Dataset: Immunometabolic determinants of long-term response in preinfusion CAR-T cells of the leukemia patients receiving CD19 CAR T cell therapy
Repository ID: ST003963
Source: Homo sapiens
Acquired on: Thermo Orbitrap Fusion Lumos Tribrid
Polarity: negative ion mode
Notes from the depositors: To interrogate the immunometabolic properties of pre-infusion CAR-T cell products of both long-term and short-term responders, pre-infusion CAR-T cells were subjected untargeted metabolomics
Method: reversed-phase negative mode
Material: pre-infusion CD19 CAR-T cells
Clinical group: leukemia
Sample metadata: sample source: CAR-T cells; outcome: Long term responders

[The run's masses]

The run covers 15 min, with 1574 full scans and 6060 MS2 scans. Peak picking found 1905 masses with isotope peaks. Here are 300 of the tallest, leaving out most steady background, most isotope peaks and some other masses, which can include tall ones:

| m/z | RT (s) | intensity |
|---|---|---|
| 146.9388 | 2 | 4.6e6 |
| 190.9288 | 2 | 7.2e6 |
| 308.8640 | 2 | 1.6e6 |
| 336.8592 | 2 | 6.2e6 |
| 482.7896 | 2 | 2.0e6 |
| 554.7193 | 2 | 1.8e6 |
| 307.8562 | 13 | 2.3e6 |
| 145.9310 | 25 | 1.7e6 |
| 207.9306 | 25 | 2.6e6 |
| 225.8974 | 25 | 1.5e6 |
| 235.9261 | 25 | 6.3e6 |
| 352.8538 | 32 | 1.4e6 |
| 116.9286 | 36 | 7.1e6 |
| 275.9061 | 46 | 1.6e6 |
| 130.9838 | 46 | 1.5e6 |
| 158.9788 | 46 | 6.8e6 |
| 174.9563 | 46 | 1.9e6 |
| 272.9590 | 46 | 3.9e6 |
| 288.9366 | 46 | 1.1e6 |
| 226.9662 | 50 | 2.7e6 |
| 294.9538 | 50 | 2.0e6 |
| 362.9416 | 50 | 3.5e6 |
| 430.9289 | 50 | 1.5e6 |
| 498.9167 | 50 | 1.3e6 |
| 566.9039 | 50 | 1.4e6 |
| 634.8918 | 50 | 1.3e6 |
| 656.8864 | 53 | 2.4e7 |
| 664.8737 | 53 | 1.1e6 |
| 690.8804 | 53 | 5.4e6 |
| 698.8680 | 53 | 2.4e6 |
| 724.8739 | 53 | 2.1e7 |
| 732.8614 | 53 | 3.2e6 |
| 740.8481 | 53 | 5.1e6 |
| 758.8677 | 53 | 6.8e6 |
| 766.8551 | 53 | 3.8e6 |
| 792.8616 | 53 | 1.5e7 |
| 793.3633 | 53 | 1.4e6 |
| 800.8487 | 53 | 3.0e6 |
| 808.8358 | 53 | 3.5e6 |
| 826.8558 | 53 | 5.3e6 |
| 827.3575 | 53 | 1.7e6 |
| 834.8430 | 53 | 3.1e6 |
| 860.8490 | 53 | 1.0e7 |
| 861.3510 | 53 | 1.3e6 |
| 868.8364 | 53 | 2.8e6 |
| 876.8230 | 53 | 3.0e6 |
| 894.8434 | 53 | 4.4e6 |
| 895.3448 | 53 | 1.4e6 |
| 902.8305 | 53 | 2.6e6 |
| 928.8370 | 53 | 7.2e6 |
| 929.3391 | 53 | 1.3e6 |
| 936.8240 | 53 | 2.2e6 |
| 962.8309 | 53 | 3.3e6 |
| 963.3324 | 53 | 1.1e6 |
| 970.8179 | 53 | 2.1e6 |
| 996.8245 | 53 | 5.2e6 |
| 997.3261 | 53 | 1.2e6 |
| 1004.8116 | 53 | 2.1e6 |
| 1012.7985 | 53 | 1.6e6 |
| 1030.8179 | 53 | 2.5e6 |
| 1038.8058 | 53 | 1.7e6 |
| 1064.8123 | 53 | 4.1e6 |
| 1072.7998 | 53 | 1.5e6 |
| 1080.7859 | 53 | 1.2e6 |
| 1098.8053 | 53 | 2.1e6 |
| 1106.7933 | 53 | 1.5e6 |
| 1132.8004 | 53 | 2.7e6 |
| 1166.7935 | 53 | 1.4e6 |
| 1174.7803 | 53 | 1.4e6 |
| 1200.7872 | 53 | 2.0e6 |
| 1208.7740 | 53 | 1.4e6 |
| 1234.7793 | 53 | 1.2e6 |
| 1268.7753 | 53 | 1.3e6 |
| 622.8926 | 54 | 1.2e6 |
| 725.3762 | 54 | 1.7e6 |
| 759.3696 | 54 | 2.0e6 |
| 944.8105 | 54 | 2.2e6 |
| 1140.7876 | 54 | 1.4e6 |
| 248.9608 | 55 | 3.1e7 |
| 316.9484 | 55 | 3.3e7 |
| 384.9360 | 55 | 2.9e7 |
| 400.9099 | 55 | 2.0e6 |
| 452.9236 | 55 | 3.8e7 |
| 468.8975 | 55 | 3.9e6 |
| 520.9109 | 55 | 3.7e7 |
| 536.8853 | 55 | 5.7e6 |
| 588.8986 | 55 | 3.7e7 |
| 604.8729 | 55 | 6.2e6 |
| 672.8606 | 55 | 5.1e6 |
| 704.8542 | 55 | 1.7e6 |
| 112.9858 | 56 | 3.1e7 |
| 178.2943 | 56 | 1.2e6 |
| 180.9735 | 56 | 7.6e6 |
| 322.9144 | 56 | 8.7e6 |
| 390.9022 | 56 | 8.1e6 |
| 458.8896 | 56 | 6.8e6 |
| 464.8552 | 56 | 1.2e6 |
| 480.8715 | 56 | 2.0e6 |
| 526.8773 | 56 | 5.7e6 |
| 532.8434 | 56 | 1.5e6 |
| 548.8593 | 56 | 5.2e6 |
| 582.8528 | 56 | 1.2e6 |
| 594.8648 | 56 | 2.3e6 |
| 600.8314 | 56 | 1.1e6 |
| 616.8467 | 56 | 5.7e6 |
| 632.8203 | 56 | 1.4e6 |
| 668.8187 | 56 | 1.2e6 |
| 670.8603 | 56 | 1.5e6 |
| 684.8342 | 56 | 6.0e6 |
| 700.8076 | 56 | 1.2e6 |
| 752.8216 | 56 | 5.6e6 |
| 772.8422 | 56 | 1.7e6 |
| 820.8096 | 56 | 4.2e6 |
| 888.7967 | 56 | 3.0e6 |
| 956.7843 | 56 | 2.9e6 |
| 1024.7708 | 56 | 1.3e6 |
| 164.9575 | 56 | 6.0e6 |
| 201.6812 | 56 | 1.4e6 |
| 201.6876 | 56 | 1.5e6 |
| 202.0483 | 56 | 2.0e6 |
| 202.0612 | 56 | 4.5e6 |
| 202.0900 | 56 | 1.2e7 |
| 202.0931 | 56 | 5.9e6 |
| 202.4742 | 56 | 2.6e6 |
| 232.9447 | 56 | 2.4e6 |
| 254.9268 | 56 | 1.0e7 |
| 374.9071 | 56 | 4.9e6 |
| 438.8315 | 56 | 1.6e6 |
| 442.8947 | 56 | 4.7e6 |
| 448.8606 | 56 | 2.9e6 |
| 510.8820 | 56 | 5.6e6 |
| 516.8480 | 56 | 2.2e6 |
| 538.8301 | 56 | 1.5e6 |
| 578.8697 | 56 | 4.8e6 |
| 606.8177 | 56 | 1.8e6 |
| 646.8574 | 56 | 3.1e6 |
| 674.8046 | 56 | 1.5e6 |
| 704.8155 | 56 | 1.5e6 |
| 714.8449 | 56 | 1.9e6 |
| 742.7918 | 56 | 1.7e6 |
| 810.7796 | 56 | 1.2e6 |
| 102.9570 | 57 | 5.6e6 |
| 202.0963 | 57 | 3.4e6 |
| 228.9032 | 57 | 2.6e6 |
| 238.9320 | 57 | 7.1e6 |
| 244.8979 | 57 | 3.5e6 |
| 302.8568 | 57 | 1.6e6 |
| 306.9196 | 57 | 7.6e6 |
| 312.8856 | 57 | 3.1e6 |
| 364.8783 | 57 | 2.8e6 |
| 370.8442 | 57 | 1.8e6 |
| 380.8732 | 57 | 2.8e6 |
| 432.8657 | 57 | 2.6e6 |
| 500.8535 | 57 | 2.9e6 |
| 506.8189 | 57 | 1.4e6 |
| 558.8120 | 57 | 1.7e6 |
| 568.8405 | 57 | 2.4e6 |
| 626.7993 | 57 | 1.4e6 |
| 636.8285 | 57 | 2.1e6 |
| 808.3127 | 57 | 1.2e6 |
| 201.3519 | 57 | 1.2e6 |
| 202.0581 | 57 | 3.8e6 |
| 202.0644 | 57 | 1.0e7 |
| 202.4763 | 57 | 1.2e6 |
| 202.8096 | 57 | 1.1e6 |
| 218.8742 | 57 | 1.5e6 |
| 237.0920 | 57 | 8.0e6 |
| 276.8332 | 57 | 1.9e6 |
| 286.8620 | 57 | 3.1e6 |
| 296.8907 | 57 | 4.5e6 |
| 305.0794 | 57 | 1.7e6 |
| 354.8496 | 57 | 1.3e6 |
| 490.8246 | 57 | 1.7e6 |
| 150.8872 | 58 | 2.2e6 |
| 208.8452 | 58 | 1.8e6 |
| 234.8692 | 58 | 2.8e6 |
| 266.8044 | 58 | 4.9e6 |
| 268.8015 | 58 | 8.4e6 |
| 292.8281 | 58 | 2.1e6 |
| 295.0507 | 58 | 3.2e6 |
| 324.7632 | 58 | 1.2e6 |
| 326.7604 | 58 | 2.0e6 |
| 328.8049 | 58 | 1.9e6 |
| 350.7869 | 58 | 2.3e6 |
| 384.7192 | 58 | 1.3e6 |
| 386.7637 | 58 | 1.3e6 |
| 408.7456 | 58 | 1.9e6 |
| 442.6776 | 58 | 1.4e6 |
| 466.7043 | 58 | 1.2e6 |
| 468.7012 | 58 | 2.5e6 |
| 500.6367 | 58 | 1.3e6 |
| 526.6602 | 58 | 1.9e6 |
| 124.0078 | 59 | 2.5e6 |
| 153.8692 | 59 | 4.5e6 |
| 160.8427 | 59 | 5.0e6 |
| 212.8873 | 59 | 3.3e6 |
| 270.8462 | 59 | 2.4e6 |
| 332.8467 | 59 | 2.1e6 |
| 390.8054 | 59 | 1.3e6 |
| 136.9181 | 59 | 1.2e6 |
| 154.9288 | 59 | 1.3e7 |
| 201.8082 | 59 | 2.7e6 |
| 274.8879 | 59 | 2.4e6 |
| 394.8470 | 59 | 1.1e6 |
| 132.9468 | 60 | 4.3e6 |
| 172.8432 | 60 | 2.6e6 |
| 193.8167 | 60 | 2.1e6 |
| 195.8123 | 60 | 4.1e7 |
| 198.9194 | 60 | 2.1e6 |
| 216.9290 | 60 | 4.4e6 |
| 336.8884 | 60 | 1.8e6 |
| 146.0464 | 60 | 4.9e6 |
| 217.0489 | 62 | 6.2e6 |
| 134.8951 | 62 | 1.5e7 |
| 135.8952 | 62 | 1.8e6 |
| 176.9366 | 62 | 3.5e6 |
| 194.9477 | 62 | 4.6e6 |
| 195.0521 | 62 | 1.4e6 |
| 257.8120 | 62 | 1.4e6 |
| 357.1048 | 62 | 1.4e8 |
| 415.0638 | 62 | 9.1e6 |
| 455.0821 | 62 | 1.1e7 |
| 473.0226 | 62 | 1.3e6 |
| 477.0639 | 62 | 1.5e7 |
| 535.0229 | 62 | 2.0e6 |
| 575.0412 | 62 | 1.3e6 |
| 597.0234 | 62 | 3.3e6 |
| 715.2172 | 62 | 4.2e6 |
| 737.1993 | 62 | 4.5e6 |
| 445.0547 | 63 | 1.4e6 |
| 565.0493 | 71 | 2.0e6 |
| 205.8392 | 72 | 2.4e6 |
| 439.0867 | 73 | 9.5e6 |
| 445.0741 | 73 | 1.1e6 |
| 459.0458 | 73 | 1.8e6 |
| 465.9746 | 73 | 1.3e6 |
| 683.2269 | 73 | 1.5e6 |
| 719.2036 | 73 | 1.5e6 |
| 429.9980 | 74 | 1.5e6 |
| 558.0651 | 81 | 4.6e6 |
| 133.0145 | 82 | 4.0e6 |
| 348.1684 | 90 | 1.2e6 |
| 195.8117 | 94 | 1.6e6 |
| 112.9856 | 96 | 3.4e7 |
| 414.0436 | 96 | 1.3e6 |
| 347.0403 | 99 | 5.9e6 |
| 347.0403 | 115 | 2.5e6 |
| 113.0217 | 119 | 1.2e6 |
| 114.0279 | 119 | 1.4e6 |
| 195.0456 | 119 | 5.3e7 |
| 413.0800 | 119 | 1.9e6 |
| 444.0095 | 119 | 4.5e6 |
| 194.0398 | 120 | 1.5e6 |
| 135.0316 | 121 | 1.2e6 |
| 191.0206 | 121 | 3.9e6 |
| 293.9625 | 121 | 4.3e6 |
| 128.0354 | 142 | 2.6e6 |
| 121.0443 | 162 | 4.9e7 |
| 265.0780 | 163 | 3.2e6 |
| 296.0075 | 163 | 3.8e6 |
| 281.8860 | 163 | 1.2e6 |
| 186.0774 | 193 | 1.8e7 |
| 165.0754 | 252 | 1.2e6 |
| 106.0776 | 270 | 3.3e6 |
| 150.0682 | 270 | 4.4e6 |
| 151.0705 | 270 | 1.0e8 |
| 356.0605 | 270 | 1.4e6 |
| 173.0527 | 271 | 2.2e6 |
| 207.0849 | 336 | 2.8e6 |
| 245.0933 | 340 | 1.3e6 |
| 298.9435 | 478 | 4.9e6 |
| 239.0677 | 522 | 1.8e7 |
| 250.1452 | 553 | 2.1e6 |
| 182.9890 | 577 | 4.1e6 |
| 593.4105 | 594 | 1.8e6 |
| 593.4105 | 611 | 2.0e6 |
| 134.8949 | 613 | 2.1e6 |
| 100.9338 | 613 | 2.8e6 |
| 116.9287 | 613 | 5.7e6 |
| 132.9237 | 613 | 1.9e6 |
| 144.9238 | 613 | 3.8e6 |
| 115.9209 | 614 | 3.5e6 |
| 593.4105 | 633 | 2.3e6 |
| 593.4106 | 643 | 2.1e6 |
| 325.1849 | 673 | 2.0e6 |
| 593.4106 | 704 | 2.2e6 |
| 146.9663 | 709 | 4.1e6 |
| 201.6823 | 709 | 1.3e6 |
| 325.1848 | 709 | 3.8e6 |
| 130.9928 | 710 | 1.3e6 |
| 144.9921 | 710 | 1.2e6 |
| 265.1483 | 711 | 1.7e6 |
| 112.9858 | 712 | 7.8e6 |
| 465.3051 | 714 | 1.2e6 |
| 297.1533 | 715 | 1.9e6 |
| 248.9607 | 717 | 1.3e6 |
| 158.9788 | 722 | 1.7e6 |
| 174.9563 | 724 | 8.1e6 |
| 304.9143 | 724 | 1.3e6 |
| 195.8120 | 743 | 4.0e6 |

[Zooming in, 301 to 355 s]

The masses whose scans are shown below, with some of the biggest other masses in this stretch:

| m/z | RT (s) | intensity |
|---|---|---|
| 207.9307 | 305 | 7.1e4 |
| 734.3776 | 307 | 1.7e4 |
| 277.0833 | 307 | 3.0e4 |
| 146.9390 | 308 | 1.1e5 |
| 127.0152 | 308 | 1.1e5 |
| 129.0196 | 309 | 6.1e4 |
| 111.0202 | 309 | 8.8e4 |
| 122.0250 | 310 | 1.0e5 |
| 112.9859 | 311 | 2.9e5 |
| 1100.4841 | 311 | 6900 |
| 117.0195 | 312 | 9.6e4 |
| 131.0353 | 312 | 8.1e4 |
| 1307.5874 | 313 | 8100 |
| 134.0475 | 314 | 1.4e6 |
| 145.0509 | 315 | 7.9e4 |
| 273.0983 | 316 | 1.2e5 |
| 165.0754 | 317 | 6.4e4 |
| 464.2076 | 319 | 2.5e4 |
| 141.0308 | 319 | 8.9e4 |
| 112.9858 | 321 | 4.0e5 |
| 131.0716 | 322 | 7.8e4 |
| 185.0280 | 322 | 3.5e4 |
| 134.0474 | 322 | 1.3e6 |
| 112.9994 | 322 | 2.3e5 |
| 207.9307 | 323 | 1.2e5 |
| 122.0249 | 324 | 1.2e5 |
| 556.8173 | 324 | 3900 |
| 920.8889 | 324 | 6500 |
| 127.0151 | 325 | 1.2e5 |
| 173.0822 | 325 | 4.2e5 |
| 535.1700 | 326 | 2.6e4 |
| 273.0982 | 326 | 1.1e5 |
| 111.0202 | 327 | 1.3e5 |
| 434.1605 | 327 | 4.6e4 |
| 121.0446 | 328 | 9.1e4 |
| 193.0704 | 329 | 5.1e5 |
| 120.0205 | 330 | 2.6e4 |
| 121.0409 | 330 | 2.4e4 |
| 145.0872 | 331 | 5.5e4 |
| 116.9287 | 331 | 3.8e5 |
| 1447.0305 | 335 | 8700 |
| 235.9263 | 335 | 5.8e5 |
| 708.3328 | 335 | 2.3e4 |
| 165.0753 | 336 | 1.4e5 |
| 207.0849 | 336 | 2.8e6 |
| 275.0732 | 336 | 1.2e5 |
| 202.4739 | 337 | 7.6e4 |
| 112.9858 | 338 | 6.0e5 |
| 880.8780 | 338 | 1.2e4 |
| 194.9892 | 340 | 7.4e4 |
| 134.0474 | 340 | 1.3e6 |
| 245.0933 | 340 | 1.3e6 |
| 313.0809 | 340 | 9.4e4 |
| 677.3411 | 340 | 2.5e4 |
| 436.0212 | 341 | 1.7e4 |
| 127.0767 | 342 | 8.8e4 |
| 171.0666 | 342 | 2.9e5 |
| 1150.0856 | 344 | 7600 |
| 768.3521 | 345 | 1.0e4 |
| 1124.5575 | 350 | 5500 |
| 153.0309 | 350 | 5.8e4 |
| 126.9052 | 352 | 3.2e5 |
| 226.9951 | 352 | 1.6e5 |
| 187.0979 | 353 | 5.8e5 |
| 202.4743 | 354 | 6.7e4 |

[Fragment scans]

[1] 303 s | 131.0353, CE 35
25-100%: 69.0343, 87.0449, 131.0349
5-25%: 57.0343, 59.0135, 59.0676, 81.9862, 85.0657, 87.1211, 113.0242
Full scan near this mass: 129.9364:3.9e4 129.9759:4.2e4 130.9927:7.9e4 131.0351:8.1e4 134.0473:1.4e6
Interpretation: Fragment formulas: 113.0242 C5H5O3-, 87.0449 C4H7O2-, 69.0343 C4H5O-, 59.0135 C2H3O2-. Composition C5H7O4-; not identified further.

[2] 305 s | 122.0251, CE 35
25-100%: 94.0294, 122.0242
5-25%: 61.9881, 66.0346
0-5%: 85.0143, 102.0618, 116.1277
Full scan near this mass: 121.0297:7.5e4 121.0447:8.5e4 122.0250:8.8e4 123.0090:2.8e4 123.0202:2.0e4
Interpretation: Ion C6H4NO2-, likely [M-H]- of C6H5NO2; structure open.
Chance of each structure for C6H5NO2 [M-H]-:
  1H-pyrrole-2,5-dicarbaldehyde, O=Cc1ccc(C=O)[nH]1, p=0.11
  1H-pyrrole-2,4-dicarbaldehyde, O=Cc1c[nH]c(C=O)c1, p=0.11
  1H-pyrrole-2,3-dicarbaldehyde, O=Cc1cc[nH]c1C=O, p=0.04
  none of these, p=0.74

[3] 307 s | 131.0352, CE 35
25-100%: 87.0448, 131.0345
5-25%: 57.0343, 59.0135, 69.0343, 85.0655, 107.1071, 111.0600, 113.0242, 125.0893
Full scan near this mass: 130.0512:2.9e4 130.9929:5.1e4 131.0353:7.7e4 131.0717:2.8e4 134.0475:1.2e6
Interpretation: Fragments: 87.0448 C4H7O2-, 59.0135 C2H3O2-. Composition C5H7O4-; not identified further.

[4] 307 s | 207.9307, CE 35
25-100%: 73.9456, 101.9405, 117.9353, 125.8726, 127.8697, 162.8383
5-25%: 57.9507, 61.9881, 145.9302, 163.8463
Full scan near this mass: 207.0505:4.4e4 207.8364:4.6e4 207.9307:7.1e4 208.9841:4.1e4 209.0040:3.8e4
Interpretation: Reads as inorganic or metal-containing ion.

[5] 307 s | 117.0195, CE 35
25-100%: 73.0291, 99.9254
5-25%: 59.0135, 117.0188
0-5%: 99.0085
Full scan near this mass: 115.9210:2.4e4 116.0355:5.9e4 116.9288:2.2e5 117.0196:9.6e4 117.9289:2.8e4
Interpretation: Fragment formulas: 73.0291 C3H5O2-, 59.0135 C2H3O2-. Ion C4H5O4-, likely [M-H]- of C4H6O4; structure open. The spectrum may be mixed.

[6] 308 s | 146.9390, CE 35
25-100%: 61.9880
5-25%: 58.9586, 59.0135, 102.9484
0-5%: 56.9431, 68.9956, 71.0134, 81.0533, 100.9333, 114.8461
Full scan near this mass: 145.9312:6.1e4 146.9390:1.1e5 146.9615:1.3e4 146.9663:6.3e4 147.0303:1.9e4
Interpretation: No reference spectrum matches. No formula scored well. The spectrum may be mixed.

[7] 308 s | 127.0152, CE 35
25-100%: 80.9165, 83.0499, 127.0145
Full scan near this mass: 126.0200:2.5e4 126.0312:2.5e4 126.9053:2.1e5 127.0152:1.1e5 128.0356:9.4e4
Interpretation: Ion C4H3N2O3-, likely [M-H]- of C4H4N2O3; structure open. The spectrum may be mixed.

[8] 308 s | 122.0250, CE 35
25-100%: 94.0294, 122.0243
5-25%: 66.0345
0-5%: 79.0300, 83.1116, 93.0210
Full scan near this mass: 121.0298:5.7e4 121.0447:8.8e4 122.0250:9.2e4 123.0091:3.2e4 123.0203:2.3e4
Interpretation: Fragment formulas: 94.0294 C5H4NO-, 66.0345 C4H4N-. Ion C6H4NO2-, likely [M-H]- of C6H5NO2; structure open.
Chance of each structure for C6H5NO2 [M-H]-:
  5-hydroxypyridine-2-carbaldehyde, O=Cc1ccc(O)cn1, p=0.12
  4-oxo-1H-pyridine-3-carbaldehyde, O=Cc1c[nH]ccc1=O, p=0.04
  4-oxo-1H-pyridine-2-carbaldehyde, O=Cc1cc(=O)cc[nH]1, p=0.04
  1H-pyrrole-2,5-dicarbaldehyde, O=Cc1ccc(C=O)[nH]1, p=0.03
  none of these, p=0.77

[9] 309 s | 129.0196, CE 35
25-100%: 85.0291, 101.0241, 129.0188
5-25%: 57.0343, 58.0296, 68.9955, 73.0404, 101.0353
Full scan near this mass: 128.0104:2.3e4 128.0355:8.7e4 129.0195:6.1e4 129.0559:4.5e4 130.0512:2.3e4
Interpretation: Fragments: 101.0241 C4H5O3-, 85.0291 C4H5O2-. Composition C5H5O4-; not identified further.

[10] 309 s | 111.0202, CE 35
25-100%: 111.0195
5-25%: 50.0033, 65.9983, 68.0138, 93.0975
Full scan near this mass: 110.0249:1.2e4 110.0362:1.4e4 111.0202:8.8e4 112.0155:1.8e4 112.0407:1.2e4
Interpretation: Assigned product ions: 68.0138 C3H2NO-, 65.9983 C3NO-, 50.0033 C3N-. Ion C4H3N2O2-, likely [M-H]- of C4H4N2O2; structure open.
Chance of each structure for C4H4N2O2 [M-H]-:
  Uracil, O=c1cc[nH]c(=O)[nH]1, p=0.27
  3-cyano-2-hydroxyprop-2-enamide, N#CC=C(O)C(N)=O, p=0.05
  4-hydroxy-1H-pyrimidin-6-one, O=c1cc(O)nc[nH]1, p=0.05
  none of these, p=0.63

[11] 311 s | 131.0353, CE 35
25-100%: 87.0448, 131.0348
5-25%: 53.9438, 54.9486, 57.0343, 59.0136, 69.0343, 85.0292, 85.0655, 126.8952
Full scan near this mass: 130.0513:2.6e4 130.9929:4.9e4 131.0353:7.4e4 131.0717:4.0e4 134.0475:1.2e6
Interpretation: Peaks explained: 87.0448 C4H7O2-, 69.0343 C4H5O-, 57.0343 C3H5O-. Composition C5H7O4-; not identified further.

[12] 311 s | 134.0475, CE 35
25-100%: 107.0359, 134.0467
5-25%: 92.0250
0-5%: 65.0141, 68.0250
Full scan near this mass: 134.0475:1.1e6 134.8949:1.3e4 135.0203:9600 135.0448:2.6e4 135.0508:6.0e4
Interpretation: Fragments: 107.0359 C4H3N4-, 92.0250 C4H2N3-, 65.0141 C3HN2-. [M-H]- of C5H5N5: Adenine, Nc1nc[nH]c2ncnc1-2.
Chance of each structure for C5H5N5 [M-H]-:
  Adenine, Nc1nc[nH]c2ncnc1-2, p=0.95
  none of these, p=0.05

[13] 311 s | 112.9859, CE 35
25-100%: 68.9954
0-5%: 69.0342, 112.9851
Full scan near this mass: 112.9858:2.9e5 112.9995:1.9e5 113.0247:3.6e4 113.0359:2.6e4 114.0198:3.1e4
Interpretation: Ion C2F3O2-, likely [M-H]- of C2HF3O2; structure open. Likely class: Carboxylic acids and derivatives.
Chance of each structure for C2HF3O2 [M-H]-:
  Trifluoroacetic acid, O=C(O)C(F)(F)F, p=0.50
  none of these, p=0.50

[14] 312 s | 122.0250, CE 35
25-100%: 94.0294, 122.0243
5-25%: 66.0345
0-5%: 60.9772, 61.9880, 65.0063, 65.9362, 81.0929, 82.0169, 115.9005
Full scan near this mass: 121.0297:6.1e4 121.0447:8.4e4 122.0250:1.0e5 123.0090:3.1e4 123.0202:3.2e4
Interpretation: Fragment formulas: 94.0294 C5H4NO-, 66.0345 C4H4N-. Ion C6H4NO2-, likely [M-H]- of C6H5NO2; structure open.
Chance of each structure for C6H5NO2 [M-H]-:
  1H-pyrrole-2,5-dicarbaldehyde, O=Cc1ccc(C=O)[nH]1, p=0.11
  1H-pyrrole-2,4-dicarbaldehyde, O=Cc1c[nH]c(C=O)c1, p=0.11
  1H-pyrrole-2,3-dicarbaldehyde, O=Cc1cc[nH]c1C=O, p=0.04
  none of these, p=0.74

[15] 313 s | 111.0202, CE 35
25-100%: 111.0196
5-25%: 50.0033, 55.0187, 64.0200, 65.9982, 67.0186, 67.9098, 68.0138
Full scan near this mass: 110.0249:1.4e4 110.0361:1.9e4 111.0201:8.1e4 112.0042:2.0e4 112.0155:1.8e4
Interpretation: Composition C4H3N2O2-; not identified further.

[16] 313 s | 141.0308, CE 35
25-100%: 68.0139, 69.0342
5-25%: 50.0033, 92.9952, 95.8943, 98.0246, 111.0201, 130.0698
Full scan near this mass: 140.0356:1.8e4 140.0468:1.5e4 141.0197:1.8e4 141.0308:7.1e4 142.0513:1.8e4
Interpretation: Assigned ions: 111.0201 C4H3N2O2-, 98.0246 C4H4NO2-, 69.0342 C4H5O-, 68.0139 C3H2NO-. Ion C5H5N2O3-, likely [M-H]- of C5H6N2O3; structure open.
Chance of each structure for C5H6N2O3 [M-H]-:
  5-hydroxymethyluracil, OCc1cnc(O)nc1O, p=0.18
  1-(hydroxymethyl)pyrimidine-2,4-dione, O=c1ccn(CO)c(=O)[nH]1, p=0.03
  none of these, p=0.79

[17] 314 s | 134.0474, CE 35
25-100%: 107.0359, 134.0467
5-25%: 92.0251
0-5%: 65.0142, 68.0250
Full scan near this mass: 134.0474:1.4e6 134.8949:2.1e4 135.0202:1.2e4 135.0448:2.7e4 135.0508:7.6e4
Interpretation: The precursor loses CHN (hydrogen cyanide) to 107.0359. Level 2: Adenine | C5H5N5 | [M-H]- | Nc1ncnc2[nH]cnc12

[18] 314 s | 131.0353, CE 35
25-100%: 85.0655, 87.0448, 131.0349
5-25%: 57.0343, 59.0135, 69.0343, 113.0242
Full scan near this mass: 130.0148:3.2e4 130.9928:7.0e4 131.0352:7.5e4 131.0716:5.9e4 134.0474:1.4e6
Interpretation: Fragments: 87.0448 C4H7O2-, 59.0135 C2H3O2-. Composition C5H7O4-; not identified further.

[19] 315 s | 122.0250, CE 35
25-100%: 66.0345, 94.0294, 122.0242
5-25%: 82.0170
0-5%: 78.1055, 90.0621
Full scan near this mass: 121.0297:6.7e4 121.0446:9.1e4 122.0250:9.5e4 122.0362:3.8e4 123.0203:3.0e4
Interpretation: Peaks explained: 94.0294 C5H4NO-, 66.0345 C4H4N-. Ion C6H4NO2-, likely [M-H]- of C6H5NO2; structure open.
Chance of each structure for C6H5NO2 [M-H]-:
  3-Hydroxyisonicotinaldehyde, O=Cc1ccncc1O, p=0.12
  4-oxo-1H-pyridine-2-carbaldehyde, O=Cc1cc(=O)cc[nH]1, p=0.05
  1-ethenylpyrrole-2,3-dione, C=CN1C=CC(=O)C1=O, p=0.04
  none of these, p=0.79

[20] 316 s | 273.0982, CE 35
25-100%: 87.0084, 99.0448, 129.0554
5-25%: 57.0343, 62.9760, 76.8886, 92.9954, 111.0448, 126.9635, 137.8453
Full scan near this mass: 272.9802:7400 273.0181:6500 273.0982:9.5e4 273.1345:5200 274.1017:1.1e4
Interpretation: Fragment formulas: 129.0554 C6H9O3-, 99.0448 C5H7O2-, 87.0084 C3H3O3-, 57.0343 C3H5O-. Tentative composition C12H17O7-.

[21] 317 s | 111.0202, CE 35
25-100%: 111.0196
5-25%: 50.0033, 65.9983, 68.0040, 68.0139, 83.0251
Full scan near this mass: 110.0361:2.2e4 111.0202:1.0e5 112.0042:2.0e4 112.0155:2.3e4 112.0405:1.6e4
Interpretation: Fragment formulas: 83.0251 C3H3N2O-, 68.0139 C3H2NO-, 65.9983 C3NO-, 50.0033 C3N-. Ion C4H3N2O2-, likely [M-H]- of C4H4N2O2; structure open.
Chance of each structure for C4H4N2O2 [M-H]-:
  Uracil, O=c1cc[nH]c(=O)[nH]1, p=0.27
  Cellocidin, NC(=O)C#CC(N)=O, p=0.05
  2-cyano-3-hydroxyprop-2-enamide, N#CC(=CO)C(N)=O, p=0.05
  none of these, p=0.63

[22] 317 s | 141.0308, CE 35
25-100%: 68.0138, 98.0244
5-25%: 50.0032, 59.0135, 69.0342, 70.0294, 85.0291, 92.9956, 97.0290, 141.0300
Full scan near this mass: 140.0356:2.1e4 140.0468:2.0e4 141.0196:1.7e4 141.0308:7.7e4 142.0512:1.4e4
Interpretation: Ion C5H5N2O3-, likely [M-H]- of C5H6N2O3; structure open.
Chance of each structure for C5H6N2O3 [M-H]-:
  5-hydroxymethyluracil, OCc1cnc(O)nc1O, p=0.17
  1-(hydroxymethyl)pyrimidine-2,4-dione, O=c1ccn(CO)c(=O)[nH]1, p=0.03
  none of these, p=0.80

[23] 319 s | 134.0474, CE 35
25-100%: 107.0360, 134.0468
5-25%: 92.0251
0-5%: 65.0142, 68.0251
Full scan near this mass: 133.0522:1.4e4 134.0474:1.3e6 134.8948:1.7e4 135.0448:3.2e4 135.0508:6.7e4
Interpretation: Fragment formulas: 107.0360 C4H3N4-, 92.0251 C4H2N3-, 65.0142 C3HN2-. [M-H]- of C5H5N5: Adenine, Nc1nc[nH]c2ncnc1-2.
Chance of each structure for C5H5N5 [M-H]-:
  Adenine, Nc1nc[nH]c2ncnc1-2, p=0.95
  none of these, p=0.05

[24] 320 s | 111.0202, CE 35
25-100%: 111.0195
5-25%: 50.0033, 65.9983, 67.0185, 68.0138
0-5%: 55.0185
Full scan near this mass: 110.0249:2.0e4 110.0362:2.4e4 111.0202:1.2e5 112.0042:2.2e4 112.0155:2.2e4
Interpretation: Fragment formulas: 68.0138 C3H2NO-, 65.9983 C3NO-, 55.0185 C3H3O-, 50.0033 C3N-. Ion C4H3N2O2-, likely [M-H]- of C4H4N2O2; structure open.
Chance of each structure for C4H4N2O2 [M-H]-:
  6-hydroxy-4H-pyridazin-3-one, O=C1CC=C(O)N=N1, p=0.07
  1,2-dihydropyridazine-3,4-dione, O=c1cc[nH][nH]c1=O, p=0.05
  5-oxo-1,2-dihydropyrazole-3-carbaldehyde, O=Cc1cc(=O)[nH][nH]1, p=0.05
  4-methylidenepyrazolidine-3,5-dione, C=C1C(=O)NNC1=O, p=0.04
  none of these, p=0.79

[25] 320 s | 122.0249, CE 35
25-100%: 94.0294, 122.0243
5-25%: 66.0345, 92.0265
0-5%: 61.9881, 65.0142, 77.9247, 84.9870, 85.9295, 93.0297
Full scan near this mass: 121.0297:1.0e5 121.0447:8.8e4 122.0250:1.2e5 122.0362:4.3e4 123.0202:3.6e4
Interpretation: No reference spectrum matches. Candidate ion formulas, none certain: C6H4NO2- 0.94. The first would be C6H5NO2 as [M-H]-. Precursor loses CO to 94.0294.

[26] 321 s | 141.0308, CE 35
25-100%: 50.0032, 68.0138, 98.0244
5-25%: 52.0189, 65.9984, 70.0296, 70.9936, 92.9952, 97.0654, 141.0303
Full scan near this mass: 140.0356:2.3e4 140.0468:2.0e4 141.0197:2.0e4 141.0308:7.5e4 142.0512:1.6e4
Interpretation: Fragment formulas: 98.0244 C4H4NO2-, 68.0138 C3H2NO-, 65.9984 C3NO-, 50.0032 C3N-. Ion C5H5N2O3-, likely [M-H]- of C5H6N2O3; structure open.
Chance of each structure for C5H6N2O3 [M-H]-:
  5-hydroxymethyluracil, OCc1cnc(O)nc1O, p=0.17
  1-(hydroxymethyl)pyrimidine-2,4-dione, O=c1ccn(CO)c(=O)[nH]1, p=0.03
  none of these, p=0.80

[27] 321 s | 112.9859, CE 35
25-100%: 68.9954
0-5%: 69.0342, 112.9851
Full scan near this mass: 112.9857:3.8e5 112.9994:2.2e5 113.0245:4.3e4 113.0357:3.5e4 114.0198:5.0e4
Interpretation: Ion C2F3O2-, likely [M-H]- of C2HF3O2; structure open. Likely class: Carboxylic acids and derivatives.
Chance of each structure for C2HF3O2 [M-H]-:
  Trifluoroacetic acid, O=C(O)C(F)(F)F, p=0.50
  none of these, p=0.50

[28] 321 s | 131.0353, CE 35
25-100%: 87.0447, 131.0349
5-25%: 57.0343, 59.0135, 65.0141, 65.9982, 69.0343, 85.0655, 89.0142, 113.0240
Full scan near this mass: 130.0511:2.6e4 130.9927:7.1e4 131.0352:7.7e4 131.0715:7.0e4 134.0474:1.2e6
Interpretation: Fragments: 87.0447 C4H7O2-, 69.0343 C4H5O-, 59.0135 C2H3O2-. Composition C5H7O4-; not identified further.

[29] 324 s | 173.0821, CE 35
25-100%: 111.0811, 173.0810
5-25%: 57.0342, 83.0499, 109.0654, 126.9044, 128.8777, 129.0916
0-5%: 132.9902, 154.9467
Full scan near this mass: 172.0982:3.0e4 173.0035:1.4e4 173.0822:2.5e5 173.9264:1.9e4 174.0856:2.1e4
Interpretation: Assigned product ions: 129.0916 C7H13O2-, 111.0811 C7H11O-, 109.0654 C7H9O-, 83.0499 C5H7O-, 57.0342 C3H5O-. Ion C8H13O4-, likely [M-H]- of C8H14O4; structure open.
Chance of each structure for C8H14O4 [M-H]-:
  Suberic acid, O=C(O)CCCCCCC(=O)O, p=0.44
  none of these, p=0.56

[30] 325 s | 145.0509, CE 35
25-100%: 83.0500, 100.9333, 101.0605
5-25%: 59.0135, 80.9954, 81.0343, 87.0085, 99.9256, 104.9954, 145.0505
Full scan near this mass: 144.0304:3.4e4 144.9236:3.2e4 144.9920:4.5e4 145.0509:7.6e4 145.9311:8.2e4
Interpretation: Assigned product ions: 101.0605 C5H9O2-, 87.0085 C3H3O3-, 83.0500 C5H7O-, 59.0135 C2H3O2-. Composition C6H9O4-; not identified further. The spectrum may be mixed.

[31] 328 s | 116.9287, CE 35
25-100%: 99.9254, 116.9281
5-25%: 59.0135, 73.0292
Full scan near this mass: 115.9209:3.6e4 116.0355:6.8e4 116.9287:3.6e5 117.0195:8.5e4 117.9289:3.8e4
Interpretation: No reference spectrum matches. No formula scored well.

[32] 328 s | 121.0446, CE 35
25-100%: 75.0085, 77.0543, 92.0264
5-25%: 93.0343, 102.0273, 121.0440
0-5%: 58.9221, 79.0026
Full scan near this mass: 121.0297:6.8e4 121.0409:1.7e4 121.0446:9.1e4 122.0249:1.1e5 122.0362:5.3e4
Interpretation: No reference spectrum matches. No formula scored well. Precursor loses CO2 to 77.0543. The spectrum may be mixed.

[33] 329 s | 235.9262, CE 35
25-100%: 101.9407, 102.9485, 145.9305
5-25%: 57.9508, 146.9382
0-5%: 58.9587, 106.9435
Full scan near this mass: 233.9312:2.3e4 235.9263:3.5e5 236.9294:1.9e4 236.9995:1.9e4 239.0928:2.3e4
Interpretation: Reads as inorganic or metal-containing ion.

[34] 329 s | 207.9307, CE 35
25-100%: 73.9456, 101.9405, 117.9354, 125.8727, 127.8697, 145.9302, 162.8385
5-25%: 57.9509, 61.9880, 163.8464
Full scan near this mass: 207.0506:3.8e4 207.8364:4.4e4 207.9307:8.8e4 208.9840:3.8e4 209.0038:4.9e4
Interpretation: Reads as inorganic or metal-containing ion.

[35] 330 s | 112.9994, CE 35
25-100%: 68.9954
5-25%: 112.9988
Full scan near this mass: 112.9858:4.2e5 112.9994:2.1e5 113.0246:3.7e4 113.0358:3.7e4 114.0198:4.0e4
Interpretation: Composition C3HN2O3-; not identified further. Much of the strong signal is not assigned to this ion. The spectrum may be mixed.

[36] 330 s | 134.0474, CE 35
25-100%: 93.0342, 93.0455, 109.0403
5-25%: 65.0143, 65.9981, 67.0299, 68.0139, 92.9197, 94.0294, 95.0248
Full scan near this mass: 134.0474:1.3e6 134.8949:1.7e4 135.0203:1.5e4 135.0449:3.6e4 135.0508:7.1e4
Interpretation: Composition C5H4N5-; not identified further. A better scan would help confirm this.

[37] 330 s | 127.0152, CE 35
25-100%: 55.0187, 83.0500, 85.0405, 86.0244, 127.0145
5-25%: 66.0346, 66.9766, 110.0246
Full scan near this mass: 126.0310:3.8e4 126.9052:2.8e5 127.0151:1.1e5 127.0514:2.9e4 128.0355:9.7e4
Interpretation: Tentative composition C4H3N2O3-. The spectrum may be mixed.

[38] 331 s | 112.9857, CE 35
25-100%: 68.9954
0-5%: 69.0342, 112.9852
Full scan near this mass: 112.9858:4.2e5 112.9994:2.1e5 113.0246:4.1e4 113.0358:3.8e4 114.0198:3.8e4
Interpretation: Ion C2F3O2-, likely [M-H]- of C2HF3O2; structure open.
Chance of each structure for C2HF3O2 [M-H]-:
  Trifluoroacetic acid, O=C(O)C(F)(F)F, p=0.52
  none of these, p=0.48

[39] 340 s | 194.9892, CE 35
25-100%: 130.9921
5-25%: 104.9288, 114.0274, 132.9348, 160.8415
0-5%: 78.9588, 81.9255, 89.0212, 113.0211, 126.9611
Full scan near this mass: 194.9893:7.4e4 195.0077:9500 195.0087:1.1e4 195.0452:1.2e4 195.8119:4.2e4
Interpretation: Ion C4HF6O2-, likely [M-H]- of C4H2F6O2; structure open.
Chance of each structure for C4H2F6O2 [M-H]-:
  3,3,3-trifluoro-2-(trifluoromethyl)propanoic acid, O=C(O)C(C(F)(F)F)C(F)(F)F, p=0.40
  2,2,3,3,4,4-hexafluorobutanoic acid, O=C(O)C(F)(F)C(F)(F)C(F)F, p=0.03
  none of these, p=0.57

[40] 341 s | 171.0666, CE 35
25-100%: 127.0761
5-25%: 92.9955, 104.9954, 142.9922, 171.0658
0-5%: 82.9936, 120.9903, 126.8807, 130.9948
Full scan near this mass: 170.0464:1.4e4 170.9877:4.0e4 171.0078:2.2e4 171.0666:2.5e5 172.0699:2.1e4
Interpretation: Ion C8H11O4-, likely [M-H]- of C8H12O4; structure open.
Chance of each structure for C8H12O4 [M-H]-:
  1,4-Cyclohexanedicarboxylic acid, O=C(O)C1CCC(C(=O)O)CC1, p=0.30
  1,3-Cyclohexanedicarboxylic acid, O=C(O)C1CCCC(C(=O)O)C1, p=0.06
  cyclohexane-1,1-dicarboxylic acid, O=C(O)C1(C(=O)O)CCCCC1, p=0.05
  1,2-Cyclohexanedicarboxylic acid, O=C(O)C1CCCCC1C(=O)O, p=0.04
  none of these, p=0.55

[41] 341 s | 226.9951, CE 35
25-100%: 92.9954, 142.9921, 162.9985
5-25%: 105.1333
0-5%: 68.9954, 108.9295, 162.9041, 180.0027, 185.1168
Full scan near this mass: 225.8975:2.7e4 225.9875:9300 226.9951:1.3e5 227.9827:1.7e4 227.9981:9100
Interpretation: Fragment formulas: 162.9985 C4HF6-, 142.9921 C4F5-, 92.9954 C3F3-, 68.9954 CF3-. Composition C5H2F7O2-; not identified further.

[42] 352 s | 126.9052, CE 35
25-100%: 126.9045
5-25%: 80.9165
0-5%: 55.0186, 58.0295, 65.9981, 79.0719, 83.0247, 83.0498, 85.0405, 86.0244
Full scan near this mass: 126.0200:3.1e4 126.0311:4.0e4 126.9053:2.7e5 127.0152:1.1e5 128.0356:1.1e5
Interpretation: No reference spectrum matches. No formula scored well.

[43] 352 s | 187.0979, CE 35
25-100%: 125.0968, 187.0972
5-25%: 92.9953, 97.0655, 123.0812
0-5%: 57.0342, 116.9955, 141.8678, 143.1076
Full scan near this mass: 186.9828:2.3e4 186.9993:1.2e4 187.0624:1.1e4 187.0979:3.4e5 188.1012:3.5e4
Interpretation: Assigned product ions: 125.0968 C8H13O-, 123.0812 C8H11O-, 97.0655 C6H9O-. [M-H]-, C9H16O4, O=C(O)CCCCCCCC(=O)O, Azelaic acid [level 2] Shorthand FA 9:1;O2. The spectrum does not separate it from Aspinonene (CC(O)C=CC(O)(CO)C1OC1C).

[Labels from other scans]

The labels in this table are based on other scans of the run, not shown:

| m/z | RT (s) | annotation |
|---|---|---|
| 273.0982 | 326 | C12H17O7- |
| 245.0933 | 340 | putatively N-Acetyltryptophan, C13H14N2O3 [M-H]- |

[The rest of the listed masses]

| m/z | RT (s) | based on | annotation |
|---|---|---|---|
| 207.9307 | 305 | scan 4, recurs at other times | probably an inorganic or metal-containing ion (perhaps background, or a peak's tail) |
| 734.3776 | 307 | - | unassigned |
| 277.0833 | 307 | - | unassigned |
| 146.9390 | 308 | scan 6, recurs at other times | unassigned (perhaps background, or a peak's tail) |
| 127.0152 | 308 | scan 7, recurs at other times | probably C4H4N2O3 [M-H]- (the spectrum may be mixed) (perhaps background, or a peak's tail) |
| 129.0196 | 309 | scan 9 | C5H5O4- |
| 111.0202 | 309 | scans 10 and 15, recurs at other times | probably C4H4N2O2 [M-H]- (perhaps background, or a peak's tail) |
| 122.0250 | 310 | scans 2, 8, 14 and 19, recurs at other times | probably C6H5NO2 [M-H]- (perhaps background, or a peak's tail) |
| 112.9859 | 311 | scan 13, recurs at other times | probably C2HF3O2 [M-H]- (perhaps background, or a peak's tail) |
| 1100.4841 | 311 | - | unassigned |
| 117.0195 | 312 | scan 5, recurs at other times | probably C4H6O4 [M-H]- (the spectrum may be mixed) (perhaps background, or a peak's tail) |
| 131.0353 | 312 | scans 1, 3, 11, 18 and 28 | C5H7O4- |
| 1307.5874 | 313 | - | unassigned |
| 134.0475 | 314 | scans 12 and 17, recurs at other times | Adenine, C5H5N5 [M-H]- (perhaps background, or a peak's tail) |
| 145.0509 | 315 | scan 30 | probably C6H9O4- (the spectrum may be mixed) |
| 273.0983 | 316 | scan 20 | tentatively C12H17O7- |
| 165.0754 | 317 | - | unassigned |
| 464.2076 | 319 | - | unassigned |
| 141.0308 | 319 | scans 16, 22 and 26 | probably C5H6N2O3 [M-H]- |
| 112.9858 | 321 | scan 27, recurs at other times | probably C2HF3O2 [M-H]- (perhaps background, or a peak's tail) |
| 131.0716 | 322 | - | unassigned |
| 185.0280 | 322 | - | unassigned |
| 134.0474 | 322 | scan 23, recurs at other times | Adenine, C5H5N5 [M-H]- (perhaps background, or a peak's tail) |
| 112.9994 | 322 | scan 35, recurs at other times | probably C3HN2O3- (the spectrum may be mixed) (perhaps background, or a peak's tail) |
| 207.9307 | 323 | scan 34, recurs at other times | probably an inorganic or metal-containing ion (perhaps background, or a peak's tail) |
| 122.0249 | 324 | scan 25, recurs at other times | unassigned (perhaps background, or a peak's tail) |
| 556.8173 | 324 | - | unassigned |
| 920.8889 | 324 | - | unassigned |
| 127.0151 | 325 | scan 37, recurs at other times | tentatively C4H3N2O3- (the spectrum may be mixed) (perhaps background, or a peak's tail) |
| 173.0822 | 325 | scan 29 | probably C8H14O4 [M-H]- |
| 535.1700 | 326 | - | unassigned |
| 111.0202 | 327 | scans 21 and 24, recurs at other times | probably C4H4N2O2 [M-H]- (perhaps background, or a peak's tail) |
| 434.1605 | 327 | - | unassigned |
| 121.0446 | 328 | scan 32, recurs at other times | unassigned (perhaps background, or a peak's tail) |
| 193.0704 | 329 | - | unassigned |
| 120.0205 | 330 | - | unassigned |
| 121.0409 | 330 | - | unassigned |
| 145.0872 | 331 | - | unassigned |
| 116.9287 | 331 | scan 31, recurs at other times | unassigned (perhaps background, or a peak's tail) |
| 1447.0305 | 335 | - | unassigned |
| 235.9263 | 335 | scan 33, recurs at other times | probably an inorganic or metal-containing ion (perhaps background, or a peak's tail) |
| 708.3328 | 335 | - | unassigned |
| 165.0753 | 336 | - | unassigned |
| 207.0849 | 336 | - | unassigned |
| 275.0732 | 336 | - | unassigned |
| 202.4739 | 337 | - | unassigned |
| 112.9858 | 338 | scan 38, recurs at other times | probably C2HF3O2 [M-H]- (perhaps background, or a peak's tail) |
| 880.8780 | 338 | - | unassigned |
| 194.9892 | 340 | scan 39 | probably C4H2F6O2 [M-H]- |
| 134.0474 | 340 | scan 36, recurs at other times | probably C5H4N5- (perhaps background, or a peak's tail) |
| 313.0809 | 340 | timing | probably [M-H+HCOONa]- of the molecule that gives 245.0933 (putatively N-Acetyltryptophan) |
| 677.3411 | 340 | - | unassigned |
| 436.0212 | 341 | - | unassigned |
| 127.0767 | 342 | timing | probably an in-source fragment of the molecule that gives 171.0666 (C8H12O4) |
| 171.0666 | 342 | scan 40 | probably C8H12O4 [M-H]- |
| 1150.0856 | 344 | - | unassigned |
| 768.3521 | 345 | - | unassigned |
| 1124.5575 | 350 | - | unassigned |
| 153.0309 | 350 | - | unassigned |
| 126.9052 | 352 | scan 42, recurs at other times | unassigned (perhaps background, or a peak's tail) |
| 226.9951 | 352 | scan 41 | C5H2F7O2- |
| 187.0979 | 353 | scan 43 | putatively Azelaic acid or an isomer, C9H16O4 [M-H]- |
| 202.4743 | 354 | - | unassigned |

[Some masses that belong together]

- At 340 s, 2 masses probably come from one molecule, putatively N-Acetyltryptophan (C13H14N2O3): 245.0933 [M-H]- and 313.0809 [M-H+HCOONa]-.
- At 342 s, 2 masses probably come from one molecule, C8H12O4: 171.0666 [M-H]- and 127.0767 fragment.